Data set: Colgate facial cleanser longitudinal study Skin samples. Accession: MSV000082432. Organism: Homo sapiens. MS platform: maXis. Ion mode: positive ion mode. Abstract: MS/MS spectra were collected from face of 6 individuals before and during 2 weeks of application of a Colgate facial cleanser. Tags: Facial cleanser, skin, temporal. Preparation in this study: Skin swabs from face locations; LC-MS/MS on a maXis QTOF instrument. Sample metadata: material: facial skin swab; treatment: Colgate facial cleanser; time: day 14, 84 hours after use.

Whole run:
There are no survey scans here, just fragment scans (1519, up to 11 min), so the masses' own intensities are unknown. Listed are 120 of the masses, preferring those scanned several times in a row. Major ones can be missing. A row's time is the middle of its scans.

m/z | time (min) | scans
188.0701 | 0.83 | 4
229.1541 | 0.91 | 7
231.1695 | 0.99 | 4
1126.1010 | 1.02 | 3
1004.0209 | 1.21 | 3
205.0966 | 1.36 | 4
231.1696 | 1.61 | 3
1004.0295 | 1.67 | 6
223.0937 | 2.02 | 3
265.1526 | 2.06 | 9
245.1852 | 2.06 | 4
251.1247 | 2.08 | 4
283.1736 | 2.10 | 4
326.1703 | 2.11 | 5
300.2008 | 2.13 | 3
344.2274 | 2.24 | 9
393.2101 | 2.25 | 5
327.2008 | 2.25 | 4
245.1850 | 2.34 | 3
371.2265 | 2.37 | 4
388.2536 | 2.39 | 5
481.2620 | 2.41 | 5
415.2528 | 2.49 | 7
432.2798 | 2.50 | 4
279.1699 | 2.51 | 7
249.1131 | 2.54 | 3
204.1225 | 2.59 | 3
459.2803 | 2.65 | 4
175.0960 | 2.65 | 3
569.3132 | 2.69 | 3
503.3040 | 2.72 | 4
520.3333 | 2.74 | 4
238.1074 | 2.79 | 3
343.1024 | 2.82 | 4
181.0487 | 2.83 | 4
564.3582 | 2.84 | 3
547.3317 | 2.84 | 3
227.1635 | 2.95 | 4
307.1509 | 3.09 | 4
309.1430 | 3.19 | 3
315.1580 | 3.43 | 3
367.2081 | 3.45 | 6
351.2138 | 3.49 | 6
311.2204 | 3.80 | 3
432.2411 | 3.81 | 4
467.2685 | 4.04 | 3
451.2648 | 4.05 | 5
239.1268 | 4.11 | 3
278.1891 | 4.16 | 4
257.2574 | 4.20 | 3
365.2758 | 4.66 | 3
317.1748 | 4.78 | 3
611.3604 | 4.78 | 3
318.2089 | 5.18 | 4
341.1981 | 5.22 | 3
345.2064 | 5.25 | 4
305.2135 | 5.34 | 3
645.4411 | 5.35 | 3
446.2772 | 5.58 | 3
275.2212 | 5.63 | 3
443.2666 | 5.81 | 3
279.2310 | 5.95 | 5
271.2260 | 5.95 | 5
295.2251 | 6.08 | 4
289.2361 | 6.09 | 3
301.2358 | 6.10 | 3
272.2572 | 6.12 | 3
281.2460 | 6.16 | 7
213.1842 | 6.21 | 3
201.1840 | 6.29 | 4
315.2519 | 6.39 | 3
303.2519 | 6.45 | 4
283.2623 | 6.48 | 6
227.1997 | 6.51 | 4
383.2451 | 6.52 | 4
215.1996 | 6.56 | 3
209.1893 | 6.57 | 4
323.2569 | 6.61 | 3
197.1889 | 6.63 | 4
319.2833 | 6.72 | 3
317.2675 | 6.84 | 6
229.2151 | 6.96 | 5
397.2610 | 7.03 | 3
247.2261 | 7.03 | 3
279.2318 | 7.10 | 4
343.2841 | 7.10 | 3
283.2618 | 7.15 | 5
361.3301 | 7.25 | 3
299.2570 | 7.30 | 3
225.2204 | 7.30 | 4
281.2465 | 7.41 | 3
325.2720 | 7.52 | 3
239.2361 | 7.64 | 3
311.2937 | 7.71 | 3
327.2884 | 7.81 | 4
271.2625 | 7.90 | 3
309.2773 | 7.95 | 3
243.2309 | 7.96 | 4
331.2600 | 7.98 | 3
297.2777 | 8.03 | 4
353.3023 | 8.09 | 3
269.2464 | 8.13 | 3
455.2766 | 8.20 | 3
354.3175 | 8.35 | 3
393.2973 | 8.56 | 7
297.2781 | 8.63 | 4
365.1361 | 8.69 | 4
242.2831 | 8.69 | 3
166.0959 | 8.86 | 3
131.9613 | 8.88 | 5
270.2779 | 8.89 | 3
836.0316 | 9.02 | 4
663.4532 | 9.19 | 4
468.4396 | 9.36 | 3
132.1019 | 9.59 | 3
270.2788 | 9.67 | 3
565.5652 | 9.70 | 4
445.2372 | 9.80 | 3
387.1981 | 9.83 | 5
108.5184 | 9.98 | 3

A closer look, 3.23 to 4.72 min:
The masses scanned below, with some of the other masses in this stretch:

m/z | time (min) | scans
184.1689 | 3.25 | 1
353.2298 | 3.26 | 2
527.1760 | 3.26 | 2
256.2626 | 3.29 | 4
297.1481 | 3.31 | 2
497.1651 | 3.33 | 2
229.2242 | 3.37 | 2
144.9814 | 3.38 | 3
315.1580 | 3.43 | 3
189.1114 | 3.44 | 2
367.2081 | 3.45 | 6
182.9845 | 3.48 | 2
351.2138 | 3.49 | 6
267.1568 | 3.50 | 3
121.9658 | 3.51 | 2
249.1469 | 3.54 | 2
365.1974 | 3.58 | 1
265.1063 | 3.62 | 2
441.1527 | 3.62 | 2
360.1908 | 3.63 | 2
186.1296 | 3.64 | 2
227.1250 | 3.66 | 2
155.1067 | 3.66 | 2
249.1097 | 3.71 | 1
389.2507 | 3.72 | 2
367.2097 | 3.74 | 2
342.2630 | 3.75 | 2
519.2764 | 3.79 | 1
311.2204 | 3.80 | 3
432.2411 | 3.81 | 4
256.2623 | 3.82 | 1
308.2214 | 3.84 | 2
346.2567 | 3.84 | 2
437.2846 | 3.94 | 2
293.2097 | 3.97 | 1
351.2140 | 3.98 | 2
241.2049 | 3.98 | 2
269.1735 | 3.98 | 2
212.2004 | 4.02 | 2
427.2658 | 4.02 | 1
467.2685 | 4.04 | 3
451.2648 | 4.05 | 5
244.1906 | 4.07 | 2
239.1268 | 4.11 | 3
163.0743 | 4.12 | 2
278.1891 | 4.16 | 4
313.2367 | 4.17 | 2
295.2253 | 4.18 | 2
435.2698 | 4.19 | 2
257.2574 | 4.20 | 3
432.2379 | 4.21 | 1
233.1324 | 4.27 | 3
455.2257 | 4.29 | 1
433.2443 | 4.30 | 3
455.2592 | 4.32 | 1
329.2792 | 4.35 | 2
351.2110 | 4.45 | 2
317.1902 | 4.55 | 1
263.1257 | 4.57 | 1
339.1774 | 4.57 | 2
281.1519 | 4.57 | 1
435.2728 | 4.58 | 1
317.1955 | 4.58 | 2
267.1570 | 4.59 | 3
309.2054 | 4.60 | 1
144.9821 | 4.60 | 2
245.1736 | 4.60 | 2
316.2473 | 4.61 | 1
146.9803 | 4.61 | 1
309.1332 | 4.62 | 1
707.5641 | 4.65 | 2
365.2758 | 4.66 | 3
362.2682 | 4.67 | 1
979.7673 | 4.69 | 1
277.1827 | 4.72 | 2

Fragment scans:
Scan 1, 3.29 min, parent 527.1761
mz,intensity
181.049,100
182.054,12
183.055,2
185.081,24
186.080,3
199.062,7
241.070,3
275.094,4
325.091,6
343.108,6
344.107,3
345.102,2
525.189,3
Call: Tentatively COc1cc(C(=O)OCC2OC(Oc3cc(OC)c(OC)c(OC)c3)C(O)C(O)C2O)cc(OC)c1O or a related isomer (C24H30O13, [M+H]+).
Ranked candidates for C24H30O13 [M+H]+:
0.12 COc1cc(C(=O)OCC2OC(Oc3cc(OC)c(OC)c(OC)c3)C(O)C(O)C2O)cc(OC)c1O
0.04 COc1cc(OC)c(OC2OC(COC(=O)c3cc(OC)c(O)c(OC)c3)C(O)C(O)C2O)c(OC)c1 (in silico)
0.84 not listed
Peaks:
325.091 = C15H17O8+
185.081 = C9H13O4+
181.049 = C9H9O4+

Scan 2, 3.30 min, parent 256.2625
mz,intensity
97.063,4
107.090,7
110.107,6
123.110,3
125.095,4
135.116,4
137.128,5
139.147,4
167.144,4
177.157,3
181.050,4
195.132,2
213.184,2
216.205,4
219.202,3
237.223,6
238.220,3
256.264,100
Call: By mass alone: 139.147 C10H19+. Formula: undetermined. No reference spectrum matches.

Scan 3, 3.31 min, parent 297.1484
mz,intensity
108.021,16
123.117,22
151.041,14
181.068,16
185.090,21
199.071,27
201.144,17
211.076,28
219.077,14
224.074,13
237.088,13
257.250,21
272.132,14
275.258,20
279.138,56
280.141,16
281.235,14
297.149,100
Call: Tentative composition C19H21O3+. Much of the strong signal is not assigned to this ion.

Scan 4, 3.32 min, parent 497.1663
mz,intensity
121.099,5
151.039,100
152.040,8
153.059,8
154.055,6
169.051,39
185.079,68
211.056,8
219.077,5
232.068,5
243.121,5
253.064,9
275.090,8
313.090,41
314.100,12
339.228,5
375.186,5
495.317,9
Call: Tentatively COc1cc(C(=O)OCC2OC(Oc3cc(OC)c(OC)c(OC)c3)C(O)C(O)C2O)ccc1O or a related isomer (C23H28O12, [M+H]+).
Ranked candidates for C23H28O12 [M+H]+:
0.44 COc1cc(C(=O)OCC2OC(Oc3cc(OC)c(OC)c(OC)c3)C(O)C(O)C2O)ccc1O
0.56 not listed
Peaks:
313.090 = C14H17O8+ loss of C9H12O4
275.090 = C15H15O5+
243.121 = C12H19O5+
185.079 = C9H13O4+
151.039 = C8H7O3+

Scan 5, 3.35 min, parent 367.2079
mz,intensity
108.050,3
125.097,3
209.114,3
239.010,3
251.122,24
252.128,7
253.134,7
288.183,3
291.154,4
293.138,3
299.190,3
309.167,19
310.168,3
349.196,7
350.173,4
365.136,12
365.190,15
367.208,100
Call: Tentative composition C18H32NaO6+. This scan alone may not settle the call.

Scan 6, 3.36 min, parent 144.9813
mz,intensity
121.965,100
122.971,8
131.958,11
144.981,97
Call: Tentative composition C2H7ClO3P+. This scan alone may not settle the call. Much of the strong signal is not assigned to this ion.

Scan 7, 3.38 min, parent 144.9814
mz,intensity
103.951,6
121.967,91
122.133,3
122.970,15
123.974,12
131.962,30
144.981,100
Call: Reads as inorganic or metal-containing ion.

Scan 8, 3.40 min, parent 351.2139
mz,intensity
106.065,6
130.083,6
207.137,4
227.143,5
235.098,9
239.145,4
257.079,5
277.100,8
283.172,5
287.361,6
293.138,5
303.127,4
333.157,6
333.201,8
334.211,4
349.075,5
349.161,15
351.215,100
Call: Tentative composition C20H31O5+. This scan alone may not settle the call.

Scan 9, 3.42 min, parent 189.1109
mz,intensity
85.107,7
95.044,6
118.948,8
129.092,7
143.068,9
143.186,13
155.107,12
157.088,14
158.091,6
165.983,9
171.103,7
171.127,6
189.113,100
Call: Tentative composition C9H17O4+. This scan alone may not settle the call.

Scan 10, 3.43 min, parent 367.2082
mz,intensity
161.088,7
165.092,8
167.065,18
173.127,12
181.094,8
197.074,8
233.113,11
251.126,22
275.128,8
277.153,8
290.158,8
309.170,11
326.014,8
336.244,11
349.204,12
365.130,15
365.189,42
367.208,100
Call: Tentative composition C18H32NaO6+. This scan alone may not settle the call.

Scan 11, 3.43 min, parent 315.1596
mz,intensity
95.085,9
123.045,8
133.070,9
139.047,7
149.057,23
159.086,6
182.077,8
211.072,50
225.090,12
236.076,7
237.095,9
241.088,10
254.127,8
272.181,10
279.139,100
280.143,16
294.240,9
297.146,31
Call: Likely formula C19H22O4 ([M+H]+, ion C19H23O4+).
Peaks:
297.146 = C19H21O3+ loss of H2O
279.139 = C19H19O2+ loss of 2 H2O
225.090 = C15H13O2+ loss of C4H10O2
123.045 = C7H7O2+ loss of C12H16O2
95.085 = C7H11+

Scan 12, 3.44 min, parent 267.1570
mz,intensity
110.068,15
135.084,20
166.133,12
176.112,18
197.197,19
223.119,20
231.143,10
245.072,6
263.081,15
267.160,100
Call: Tentative composition C15H23O4+. This scan alone may not settle the call. Much of the strong signal is not assigned to this ion.

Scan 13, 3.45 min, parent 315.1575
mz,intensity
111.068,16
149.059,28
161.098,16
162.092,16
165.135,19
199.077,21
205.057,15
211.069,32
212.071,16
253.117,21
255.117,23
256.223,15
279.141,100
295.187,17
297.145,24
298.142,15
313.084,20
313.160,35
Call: Tentative composition C19H23O4+. Much of the strong signal is not assigned to this ion.

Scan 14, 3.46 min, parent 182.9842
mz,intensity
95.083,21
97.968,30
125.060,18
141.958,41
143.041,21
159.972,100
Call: Likely iron adduct ion: FeC5H7N2O2+.

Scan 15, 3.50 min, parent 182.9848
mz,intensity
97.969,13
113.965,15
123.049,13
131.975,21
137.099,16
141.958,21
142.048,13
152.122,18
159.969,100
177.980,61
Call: Reads as inorganic or metal-containing ion.

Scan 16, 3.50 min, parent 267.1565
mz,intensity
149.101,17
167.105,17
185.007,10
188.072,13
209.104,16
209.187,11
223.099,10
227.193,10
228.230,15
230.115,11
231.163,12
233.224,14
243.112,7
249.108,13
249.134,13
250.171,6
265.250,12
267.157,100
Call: Composition C15H23O4+; not identified further. This scan alone may not settle the call. Much of the strong signal is not assigned to this ion.

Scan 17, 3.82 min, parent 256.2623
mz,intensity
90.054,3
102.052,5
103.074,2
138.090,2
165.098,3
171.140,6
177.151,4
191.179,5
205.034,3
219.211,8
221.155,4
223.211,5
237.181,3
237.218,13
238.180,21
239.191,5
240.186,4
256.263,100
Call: Formula: undetermined. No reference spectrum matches.

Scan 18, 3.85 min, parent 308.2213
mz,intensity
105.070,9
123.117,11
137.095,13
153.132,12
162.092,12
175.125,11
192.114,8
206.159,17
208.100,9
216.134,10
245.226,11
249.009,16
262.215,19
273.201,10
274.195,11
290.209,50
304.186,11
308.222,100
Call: Likely formula C18H29NO3 ([M+H]+, ion C18H30NO3+).
Ranked candidates for C18H29NO3 [M+H]+:
0.46 O=C(O)CC1(CN2CC3(CCCCC3)CC2=O)CCCCC1
0.54 not listed
Peaks:
308.222 = precursor
290.209 = C18H28NO2+ loss of H2O
262.215 = C17H28NO+ loss of CH2O2
162.092 = C10H12NO+ loss of C8H18O2
137.095 = C9H13O+ loss of C9H17NO2
123.117 = C9H15+ loss of C9H15NO3
105.070 = C8H9+

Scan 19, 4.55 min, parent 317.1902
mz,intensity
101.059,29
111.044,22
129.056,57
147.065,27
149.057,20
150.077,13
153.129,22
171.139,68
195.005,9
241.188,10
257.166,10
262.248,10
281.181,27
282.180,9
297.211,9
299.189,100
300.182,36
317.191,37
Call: By mass alone: 171.139 C10H19O2+. Formula: undetermined. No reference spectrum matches.

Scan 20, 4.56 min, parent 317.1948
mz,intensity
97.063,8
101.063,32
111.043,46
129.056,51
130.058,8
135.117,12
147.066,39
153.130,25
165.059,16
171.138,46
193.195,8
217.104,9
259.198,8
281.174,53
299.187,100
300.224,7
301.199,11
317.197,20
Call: Likely formula C16H28O6 ([M+H]+, ion C16H29O6+).
Ranked candidates for C16H28O6 [M+H]+:
0.13 O=C(O)CCCCCCCCCOC(=O)CCCCC(=O)O (in silico)
0.04 CCCCCCCC(CC(=O)O)OC(=O)CCCCC(=O)O (in silico)
0.04 2-hydroxy-2-(5-hydroxynonan-5-yl)-1,3-dioxonane-4,9-dione, CCCCC(O)(CCCC)C1(O)OC(=O)CCCCC(=O)O1
0.79 not listed
Peaks:
317.197 = precursor
299.187 = C16H27O5+ loss of H2O
281.174 = C16H25O4+ loss of 2 H2O
193.195 = C14H25+ loss of C2H4O6
171.138 = C10H19O2+ loss of C6H10O4
147.066 = C6H11O4+ loss of C10H18O2
135.117 = C10H15+ loss of C6H14O6
111.043 = C6H7O2+

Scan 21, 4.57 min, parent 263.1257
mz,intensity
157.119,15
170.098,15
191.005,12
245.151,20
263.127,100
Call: Tentative composition C13H20NaO4+. This scan alone may not settle the call.

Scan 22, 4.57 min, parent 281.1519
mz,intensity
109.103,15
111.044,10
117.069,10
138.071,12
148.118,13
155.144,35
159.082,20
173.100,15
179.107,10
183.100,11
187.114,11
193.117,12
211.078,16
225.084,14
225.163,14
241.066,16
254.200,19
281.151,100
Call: Composition C19H21O2+; not identified further. This scan alone may not settle the call.

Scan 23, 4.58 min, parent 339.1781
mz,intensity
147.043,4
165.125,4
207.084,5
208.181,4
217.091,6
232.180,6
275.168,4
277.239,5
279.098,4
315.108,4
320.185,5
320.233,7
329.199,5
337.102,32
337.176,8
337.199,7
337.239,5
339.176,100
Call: Elutes with scan 20, and together they fit one molecule, C16H28O6, as [M+H]+ there and [M+Na]+ here. That would make the ion C16H28NaO6+.

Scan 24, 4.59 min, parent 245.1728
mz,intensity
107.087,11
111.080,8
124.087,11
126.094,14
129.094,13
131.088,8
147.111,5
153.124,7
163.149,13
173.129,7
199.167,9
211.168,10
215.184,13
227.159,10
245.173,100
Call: Tentative composition C13H25O4+. This scan alone may not settle the call.

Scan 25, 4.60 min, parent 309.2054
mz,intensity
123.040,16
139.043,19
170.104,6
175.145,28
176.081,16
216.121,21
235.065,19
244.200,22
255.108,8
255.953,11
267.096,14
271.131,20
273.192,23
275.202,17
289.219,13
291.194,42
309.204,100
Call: Composition C18H29O4+; not identified further. This scan alone may not settle the call.

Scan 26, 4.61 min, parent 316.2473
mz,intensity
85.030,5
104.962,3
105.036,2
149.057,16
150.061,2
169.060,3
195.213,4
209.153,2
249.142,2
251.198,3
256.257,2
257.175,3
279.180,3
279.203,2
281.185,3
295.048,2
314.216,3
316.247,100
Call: Tentative composition C17H34NO4+. This scan alone may not settle the call.

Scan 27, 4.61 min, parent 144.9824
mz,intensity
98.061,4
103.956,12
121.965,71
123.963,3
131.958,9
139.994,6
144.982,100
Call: Tentative composition C5H2N2NaS+. This scan alone may not settle the call.

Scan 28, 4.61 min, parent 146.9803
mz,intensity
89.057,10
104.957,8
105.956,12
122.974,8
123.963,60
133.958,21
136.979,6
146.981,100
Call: Reads as inorganic or metal-containing ion.

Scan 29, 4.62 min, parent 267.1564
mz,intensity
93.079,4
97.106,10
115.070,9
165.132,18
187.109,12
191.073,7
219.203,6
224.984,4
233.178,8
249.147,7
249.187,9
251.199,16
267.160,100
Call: Tentative composition C15H23O4+. This scan alone may not settle the call.

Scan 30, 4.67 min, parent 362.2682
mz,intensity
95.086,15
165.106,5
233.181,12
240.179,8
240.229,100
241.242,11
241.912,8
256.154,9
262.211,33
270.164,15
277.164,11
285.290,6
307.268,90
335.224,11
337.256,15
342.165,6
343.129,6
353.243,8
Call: Tentative composition C22H36NO3+. Much of the strong signal is not assigned to this ion.

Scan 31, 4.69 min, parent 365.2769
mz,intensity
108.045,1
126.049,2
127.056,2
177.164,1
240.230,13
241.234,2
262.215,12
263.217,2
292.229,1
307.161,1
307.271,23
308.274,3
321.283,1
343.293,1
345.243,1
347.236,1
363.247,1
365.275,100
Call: [M+Na]+ of C19H38N2O3; probably Lauramidopropyl betaine, CCCCCCCCCCCC(=O)NCCC[N+](C)(C)CC(=O)[O-] or a near isomer. This scan alone may not settle the call.

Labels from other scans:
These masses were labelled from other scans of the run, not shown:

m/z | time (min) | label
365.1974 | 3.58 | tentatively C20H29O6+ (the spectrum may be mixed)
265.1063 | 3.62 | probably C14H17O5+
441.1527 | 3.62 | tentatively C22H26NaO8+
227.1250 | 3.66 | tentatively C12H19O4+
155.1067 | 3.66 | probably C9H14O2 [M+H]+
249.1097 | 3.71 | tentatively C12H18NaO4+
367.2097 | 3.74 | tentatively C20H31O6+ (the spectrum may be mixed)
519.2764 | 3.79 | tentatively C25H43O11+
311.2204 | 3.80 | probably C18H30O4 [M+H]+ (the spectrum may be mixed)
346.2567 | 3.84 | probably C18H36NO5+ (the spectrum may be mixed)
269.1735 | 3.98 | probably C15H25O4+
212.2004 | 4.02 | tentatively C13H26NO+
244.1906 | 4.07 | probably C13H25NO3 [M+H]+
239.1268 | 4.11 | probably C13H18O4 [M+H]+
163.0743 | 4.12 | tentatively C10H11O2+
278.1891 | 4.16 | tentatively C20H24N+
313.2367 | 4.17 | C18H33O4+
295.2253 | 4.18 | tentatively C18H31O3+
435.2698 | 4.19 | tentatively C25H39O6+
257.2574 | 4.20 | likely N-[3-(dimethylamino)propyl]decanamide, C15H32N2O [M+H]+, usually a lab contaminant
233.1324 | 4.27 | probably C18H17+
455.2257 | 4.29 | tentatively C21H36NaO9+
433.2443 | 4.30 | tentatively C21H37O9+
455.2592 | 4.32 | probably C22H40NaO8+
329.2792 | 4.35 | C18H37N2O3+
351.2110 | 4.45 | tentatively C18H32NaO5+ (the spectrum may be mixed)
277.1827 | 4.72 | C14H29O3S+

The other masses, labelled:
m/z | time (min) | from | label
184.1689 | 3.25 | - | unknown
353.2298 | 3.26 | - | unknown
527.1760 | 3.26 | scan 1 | tentatively COc1cc(C(=O)OCC2OC(Oc3cc(OC)c(OC)c(OC)c3)C(O)C(O)C2O)cc(OC)c1O or an isomer, C24H30O13 [M+H]+
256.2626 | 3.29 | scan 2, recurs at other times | unknown (perhaps background, or a peak's tail)
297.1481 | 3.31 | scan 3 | tentatively C19H21O3+ (the spectrum may be mixed)
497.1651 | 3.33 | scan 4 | tentatively COc1cc(C(=O)OCC2OC(Oc3cc(OC)c(OC)c(OC)c3)C(O)C(O)C2O)ccc1O or an isomer, C23H28O12 [M+H]+
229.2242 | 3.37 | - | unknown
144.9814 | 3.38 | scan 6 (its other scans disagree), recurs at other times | tentatively C2H7ClO3P+ (the spectrum may be mixed) (perhaps background, or a peak's tail)
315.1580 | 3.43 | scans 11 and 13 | probably C19H22O4 [M+H]+
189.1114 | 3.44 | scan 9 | tentatively C9H17O4+
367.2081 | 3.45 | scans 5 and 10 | tentatively C18H32NaO6+
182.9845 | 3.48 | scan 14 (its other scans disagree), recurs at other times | probably an iron adduct ion (perhaps background, or a peak's tail)
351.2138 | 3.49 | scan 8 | tentatively C20H31O5+
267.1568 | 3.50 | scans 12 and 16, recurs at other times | tentatively C15H23O4+ (the spectrum may be mixed) (perhaps background, or a peak's tail)
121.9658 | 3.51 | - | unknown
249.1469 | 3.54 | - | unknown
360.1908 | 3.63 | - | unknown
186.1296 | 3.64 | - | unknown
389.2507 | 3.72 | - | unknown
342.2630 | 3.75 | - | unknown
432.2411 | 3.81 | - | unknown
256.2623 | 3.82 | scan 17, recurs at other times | unknown (perhaps background, or a peak's tail)
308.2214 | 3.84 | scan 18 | probably C18H29NO3 [M+H]+
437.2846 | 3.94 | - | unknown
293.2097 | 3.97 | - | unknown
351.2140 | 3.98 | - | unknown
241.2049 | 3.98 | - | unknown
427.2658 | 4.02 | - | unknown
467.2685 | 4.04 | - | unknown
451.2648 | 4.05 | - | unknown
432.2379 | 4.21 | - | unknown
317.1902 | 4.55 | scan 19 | unknown
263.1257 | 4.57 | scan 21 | tentatively C13H20NaO4+
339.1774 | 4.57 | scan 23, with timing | probably [M+Na]+ of the molecule that gives 317.1955 (C16H28O6)
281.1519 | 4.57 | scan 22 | probably C19H21O2+
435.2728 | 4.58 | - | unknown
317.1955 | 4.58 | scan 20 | probably C16H28O6 [M+H]+
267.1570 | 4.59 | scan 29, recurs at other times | tentatively C15H23O4+ (perhaps background, or a peak's tail)
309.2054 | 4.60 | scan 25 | probably C18H29O4+
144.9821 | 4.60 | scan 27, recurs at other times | tentatively C5H2N2NaS+ (perhaps background, or a peak's tail)
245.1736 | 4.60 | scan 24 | tentatively C13H25O4+
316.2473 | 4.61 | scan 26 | tentatively C17H34NO4+
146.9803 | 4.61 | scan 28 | probably an inorganic or metal-containing ion
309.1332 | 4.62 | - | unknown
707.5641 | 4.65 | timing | probably [2M+Na]+ of the molecule that gives 365.2758 (likely Lauramidopropyl betaine or an isomer), usually a lab contaminant
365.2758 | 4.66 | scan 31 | likely Lauramidopropyl betaine or an isomer, C19H38N2O3 [M+Na]+, usually a lab contaminant
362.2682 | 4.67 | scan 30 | tentatively C22H36NO3+ (the spectrum may be mixed)
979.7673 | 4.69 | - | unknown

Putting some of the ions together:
- At 4.58 min, 2 masses probably come from one molecule, C16H28O6: 317.1955 [M+H]+ and 339.1774 [M+Na]+.
- At 4.66 min, 2 masses probably come from one molecule, likely Lauramidopropyl betaine or an isomer (C19H38N2O3), usually a lab contaminant: 365.2758 [M+Na]+ and 707.5641 [2M+Na]+.